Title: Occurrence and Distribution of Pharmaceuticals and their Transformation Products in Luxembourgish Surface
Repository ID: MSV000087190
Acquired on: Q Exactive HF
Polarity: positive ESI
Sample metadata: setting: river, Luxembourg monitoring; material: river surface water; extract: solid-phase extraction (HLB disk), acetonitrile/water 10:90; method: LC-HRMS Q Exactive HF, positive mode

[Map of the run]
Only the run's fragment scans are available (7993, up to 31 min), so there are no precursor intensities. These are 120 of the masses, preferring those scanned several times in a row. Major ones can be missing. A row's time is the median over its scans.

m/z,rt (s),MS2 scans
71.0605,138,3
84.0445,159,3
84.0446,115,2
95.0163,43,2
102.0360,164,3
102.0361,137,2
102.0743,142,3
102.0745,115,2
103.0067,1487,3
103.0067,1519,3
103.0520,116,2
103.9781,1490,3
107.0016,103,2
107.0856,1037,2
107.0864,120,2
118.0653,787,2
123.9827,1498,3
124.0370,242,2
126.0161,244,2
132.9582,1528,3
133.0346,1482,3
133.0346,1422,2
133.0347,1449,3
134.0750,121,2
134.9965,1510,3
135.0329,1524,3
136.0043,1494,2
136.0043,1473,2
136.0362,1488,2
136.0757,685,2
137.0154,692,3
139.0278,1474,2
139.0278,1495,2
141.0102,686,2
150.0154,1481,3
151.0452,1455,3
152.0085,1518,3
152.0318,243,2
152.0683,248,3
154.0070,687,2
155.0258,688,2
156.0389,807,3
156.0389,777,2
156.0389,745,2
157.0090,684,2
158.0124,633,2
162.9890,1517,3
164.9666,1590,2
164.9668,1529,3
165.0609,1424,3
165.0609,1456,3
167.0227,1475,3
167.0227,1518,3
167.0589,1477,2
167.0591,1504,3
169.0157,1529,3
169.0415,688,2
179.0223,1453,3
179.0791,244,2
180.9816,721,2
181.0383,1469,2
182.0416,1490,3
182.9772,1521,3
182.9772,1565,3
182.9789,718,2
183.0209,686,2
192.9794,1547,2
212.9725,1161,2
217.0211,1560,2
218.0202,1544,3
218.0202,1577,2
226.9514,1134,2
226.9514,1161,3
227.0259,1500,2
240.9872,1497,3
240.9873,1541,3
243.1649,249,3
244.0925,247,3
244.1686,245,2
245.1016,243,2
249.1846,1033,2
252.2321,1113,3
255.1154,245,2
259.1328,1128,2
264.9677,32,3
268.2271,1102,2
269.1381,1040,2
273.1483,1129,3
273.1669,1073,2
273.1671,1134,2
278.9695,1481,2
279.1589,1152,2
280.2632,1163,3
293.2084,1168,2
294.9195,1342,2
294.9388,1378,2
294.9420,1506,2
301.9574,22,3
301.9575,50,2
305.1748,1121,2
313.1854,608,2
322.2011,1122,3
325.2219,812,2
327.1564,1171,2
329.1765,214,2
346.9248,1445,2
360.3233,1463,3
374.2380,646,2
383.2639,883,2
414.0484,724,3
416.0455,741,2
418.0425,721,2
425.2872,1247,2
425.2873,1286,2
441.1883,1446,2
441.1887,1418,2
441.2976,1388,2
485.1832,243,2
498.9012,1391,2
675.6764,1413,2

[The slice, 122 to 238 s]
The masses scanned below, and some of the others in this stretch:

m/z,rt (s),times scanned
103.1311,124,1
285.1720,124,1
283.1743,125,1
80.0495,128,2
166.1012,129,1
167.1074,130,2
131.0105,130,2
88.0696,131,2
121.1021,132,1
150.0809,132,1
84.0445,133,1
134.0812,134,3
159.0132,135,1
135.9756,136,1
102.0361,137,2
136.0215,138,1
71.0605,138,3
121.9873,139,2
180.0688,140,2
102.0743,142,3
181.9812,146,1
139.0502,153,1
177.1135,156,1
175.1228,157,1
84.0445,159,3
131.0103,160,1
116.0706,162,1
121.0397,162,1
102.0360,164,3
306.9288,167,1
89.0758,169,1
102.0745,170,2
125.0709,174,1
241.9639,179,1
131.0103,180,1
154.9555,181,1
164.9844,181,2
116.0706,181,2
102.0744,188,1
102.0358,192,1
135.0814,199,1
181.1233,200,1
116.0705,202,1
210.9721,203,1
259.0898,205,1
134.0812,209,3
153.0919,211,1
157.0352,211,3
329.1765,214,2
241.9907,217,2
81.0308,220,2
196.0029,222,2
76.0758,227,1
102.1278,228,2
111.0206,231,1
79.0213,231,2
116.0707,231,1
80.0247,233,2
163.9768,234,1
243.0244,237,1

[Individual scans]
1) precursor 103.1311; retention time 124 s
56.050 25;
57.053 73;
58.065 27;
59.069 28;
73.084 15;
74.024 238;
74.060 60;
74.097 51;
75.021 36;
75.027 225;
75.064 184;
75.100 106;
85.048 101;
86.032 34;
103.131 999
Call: Composition C6H16N+; not identified further. What was isolated is the M+1 isotope of that ion.

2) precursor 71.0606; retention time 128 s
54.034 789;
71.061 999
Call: [M+H]+ of C3H6N2; a weak lead is Aminopropionitrile, N#CCCN or something close to it.
Structure candidates for C3H6N2 [M+H]+, most likely first:
- Aminopropionitrile, N#CCCN (0.47)
- none of these (0.53)

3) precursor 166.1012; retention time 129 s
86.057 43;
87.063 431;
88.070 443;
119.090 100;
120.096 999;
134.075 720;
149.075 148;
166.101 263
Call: Losses from the precursor: NH3 to 149.075, CH4O to 134.075, CH2O2 to 120.096.

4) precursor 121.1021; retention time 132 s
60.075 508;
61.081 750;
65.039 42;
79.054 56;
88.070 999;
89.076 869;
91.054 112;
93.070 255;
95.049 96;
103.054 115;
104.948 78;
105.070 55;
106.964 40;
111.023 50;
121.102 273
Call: Losses from the precursor: C2H4 to 93.070, CH4O to 89.076, C2H4O2 to 61.081. Low-mass fragments fit 105.070 C8H9+, 93.070 C7H9+, 91.054 C7H7+, 79.054 C6H7+.

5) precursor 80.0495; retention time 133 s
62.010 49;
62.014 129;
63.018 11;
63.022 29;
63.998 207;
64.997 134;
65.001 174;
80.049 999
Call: Tentative composition C5H6N+.

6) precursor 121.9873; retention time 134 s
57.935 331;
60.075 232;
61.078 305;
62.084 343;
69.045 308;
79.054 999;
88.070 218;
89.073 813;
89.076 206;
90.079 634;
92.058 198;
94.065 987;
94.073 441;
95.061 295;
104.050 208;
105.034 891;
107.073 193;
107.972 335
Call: Unknown.

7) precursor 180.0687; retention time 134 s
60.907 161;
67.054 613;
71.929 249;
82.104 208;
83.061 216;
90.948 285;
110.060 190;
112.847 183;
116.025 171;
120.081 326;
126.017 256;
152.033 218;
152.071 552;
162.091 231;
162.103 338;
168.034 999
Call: Not annotated.

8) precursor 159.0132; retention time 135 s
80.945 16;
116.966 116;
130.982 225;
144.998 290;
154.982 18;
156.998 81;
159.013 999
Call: Losses from the precursor: C2H4 to 130.982, C3H6 to 116.966.

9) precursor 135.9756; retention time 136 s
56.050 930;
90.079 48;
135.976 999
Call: Composition C3H7BrN+; not identified further.

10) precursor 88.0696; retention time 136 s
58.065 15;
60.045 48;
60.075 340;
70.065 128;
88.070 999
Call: Losses from the precursor: CO to 60.075.

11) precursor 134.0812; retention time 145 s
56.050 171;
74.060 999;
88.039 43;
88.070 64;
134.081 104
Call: Peaks explained: 88.039 C3H6NO2+, 74.060 C3H8NO+, 56.050 C3H6N+. Composition C5H12NO3+; not identified further.

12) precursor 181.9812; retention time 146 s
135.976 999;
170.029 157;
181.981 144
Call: Ion C4H9BrNO2+, likely [M+H]+ of C4H8BrNO2; structure open. Class: Carboxylic acids and derivatives.

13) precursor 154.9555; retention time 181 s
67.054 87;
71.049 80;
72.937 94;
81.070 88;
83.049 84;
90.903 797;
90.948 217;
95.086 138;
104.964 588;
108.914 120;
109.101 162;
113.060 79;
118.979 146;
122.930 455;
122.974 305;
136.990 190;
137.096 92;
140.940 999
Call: Probably not a sample metabolite as such: iron adduct ion, FeC2H8O2Cl+.

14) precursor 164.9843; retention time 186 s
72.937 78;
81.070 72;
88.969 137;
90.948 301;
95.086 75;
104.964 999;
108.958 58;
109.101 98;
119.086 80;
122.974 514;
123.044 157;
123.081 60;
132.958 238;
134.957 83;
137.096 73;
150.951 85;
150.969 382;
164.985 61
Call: Probably not a sample metabolite as such: iron adduct ion, FeC3H9O4+.

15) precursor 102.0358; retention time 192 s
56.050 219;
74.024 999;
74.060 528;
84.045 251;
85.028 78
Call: Low-mass fragments fit 56.050 C3H6N+.

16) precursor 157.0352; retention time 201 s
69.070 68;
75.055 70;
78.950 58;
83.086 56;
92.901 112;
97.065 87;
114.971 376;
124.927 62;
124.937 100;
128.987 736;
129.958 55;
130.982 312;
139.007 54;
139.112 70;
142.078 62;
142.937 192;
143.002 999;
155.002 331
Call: Tentative composition C4H13O2S2+. This ion alone may not settle the call.

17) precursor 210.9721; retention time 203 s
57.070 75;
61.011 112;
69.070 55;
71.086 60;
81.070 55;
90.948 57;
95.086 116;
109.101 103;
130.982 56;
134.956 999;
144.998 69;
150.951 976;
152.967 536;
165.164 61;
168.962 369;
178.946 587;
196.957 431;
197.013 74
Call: Likely inorganic or metal-containing ion.

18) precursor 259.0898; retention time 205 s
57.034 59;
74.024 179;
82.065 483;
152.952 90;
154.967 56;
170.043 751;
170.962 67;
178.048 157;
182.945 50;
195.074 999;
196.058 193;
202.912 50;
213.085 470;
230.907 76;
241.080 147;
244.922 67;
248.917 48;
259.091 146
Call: Tentative formulas, best first: C8H16N2NaO6+ 0.65. Top candidate: [M+Na]+ of C8H16N2O6. Assuming C8H16N2NaO6+: peaks explained: 195.074 C7H12N2NaO3+, 170.043 C5H9NNaO4+. Losses from the precursor: H2O to 241.080, CH2O2 to 213.085, CH2O2 + H2O to 195.074.

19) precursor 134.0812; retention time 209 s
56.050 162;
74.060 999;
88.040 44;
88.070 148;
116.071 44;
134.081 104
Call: Peaks explained: 116.071 C5H10NO2+, 74.060 C3H8NO+, 56.050 C3H6N+. Ion C5H12NO3+, likely [M+H]+ of C5H11NO3; structure open. Class: Carboxylic acids and derivatives.
Structure candidates for C5H11NO3 [M+H]+, most likely first:
- methyl (2S,3S)-2-amino-3-hydroxybutanoate, COC(=O)C(N)C(C)O (0.14)
- methyl (2S)-2-amino-4-hydroxybutanoate, COC(=O)C(N)CCO (in silico) (0.03)
- none of these (0.83)

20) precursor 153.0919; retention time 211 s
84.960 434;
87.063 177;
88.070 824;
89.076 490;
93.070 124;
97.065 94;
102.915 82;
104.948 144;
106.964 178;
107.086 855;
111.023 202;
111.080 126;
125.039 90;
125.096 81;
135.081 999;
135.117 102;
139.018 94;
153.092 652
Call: Tentative composition C9H13O2+. This ion alone may not settle the call.

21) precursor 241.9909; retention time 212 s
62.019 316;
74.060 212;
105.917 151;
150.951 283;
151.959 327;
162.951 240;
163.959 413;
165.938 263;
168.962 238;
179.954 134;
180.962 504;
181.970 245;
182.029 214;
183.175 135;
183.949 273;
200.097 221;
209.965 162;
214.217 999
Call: Likely inorganic or metal-containing ion.

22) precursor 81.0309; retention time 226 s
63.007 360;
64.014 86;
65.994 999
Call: Tentative composition C3H6NaO+. This ion alone may not settle the call.

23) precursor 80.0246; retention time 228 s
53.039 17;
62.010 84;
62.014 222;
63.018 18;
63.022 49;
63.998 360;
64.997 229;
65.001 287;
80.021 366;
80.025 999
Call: Composition C2H7OS+; not identified further. What was isolated is the M+1 isotope of that ion.

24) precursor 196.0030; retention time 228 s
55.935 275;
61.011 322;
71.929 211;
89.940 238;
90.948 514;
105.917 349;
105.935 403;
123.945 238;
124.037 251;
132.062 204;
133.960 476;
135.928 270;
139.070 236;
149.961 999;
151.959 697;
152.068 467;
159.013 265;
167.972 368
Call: Likely inorganic or metal-containing ion.

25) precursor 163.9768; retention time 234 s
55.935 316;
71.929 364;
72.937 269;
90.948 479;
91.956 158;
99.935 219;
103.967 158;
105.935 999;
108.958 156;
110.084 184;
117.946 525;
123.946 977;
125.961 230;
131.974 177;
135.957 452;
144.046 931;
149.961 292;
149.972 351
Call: Likely inorganic or metal-containing ion.

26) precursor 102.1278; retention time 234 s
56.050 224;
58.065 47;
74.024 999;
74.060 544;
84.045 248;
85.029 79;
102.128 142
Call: Composition C6H16N+; not identified further. Much of the strong signal is not assigned to this ion.

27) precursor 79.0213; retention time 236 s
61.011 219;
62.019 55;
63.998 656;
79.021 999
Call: [M+H]+ of C2H6OS: Dimethyl sulfoxide, C[S+](C)[O-].
Structure candidates for C2H6OS [M+H]+, most likely first:
- Dimethyl sulfoxide, C[S+](C)[O-] (0.90)
- none of these (0.10)

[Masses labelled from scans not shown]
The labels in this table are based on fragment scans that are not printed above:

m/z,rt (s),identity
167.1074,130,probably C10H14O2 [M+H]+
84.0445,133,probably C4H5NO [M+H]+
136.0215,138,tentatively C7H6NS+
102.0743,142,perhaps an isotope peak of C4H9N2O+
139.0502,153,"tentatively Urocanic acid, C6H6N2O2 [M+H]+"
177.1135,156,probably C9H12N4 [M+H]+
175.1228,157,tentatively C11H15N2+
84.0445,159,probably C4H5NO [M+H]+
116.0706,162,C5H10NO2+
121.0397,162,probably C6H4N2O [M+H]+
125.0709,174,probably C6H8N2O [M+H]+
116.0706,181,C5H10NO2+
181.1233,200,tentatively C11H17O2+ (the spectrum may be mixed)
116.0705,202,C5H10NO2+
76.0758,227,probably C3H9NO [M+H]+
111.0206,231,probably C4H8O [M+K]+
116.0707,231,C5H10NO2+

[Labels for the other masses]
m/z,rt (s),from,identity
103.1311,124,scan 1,perhaps an isotope peak of C6H16N+
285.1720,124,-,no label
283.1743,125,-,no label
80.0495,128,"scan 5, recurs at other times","tentatively C5H6N+ (perhaps background, or a peak's tail)"
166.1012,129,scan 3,no label
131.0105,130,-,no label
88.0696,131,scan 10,no label
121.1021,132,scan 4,no label
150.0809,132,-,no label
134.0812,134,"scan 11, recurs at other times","C5H12NO3+ (perhaps background, or a peak's tail)"
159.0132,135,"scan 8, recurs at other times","no label (perhaps background, or a peak's tail)"
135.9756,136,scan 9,C3H7BrN+
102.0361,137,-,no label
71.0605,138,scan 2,"tentatively Aminopropionitrile or an isomer, C3H6N2 [M+H]+"
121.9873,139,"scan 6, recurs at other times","no label (perhaps background, or a peak's tail)"
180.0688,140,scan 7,no label
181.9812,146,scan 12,probably C4H8BrNO2 [M+H]+
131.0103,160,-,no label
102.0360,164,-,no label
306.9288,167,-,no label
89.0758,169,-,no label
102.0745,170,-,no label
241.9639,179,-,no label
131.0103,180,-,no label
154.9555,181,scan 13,probably an iron adduct ion
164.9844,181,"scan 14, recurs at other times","probably an iron adduct ion (perhaps background, or a peak's tail)"
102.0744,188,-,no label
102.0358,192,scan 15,no label
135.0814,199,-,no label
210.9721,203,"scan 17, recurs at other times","probably an inorganic or metal-containing ion (perhaps background, or a peak's tail)"
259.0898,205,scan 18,no label
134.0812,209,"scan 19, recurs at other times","probably C5H11NO3 [M+H]+ (perhaps background, or a peak's tail)"
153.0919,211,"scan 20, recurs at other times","tentatively C9H13O2+ (perhaps background, or a peak's tail)"
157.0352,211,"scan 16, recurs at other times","tentatively C4H13O2S2+ (perhaps background, or a peak's tail)"
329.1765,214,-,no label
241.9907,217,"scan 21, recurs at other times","probably an inorganic or metal-containing ion (perhaps background, or a peak's tail)"
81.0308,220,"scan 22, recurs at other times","tentatively C3H6NaO+ (perhaps background, or a peak's tail)"
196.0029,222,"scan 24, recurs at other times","probably an inorganic or metal-containing ion (perhaps background, or a peak's tail)"
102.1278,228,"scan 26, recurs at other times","probably C6H16N+ (the spectrum may be mixed) (perhaps background, or a peak's tail)"
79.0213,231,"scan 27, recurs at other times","Dimethyl sulfoxide, C2H6OS [M+H]+, usually a lab contaminant (perhaps background, or a peak's tail)"
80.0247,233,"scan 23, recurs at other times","perhaps an isotope peak of C2H7OS+ (perhaps background, or a peak's tail)"
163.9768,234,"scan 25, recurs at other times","probably an inorganic or metal-containing ion (perhaps background, or a peak's tail)"
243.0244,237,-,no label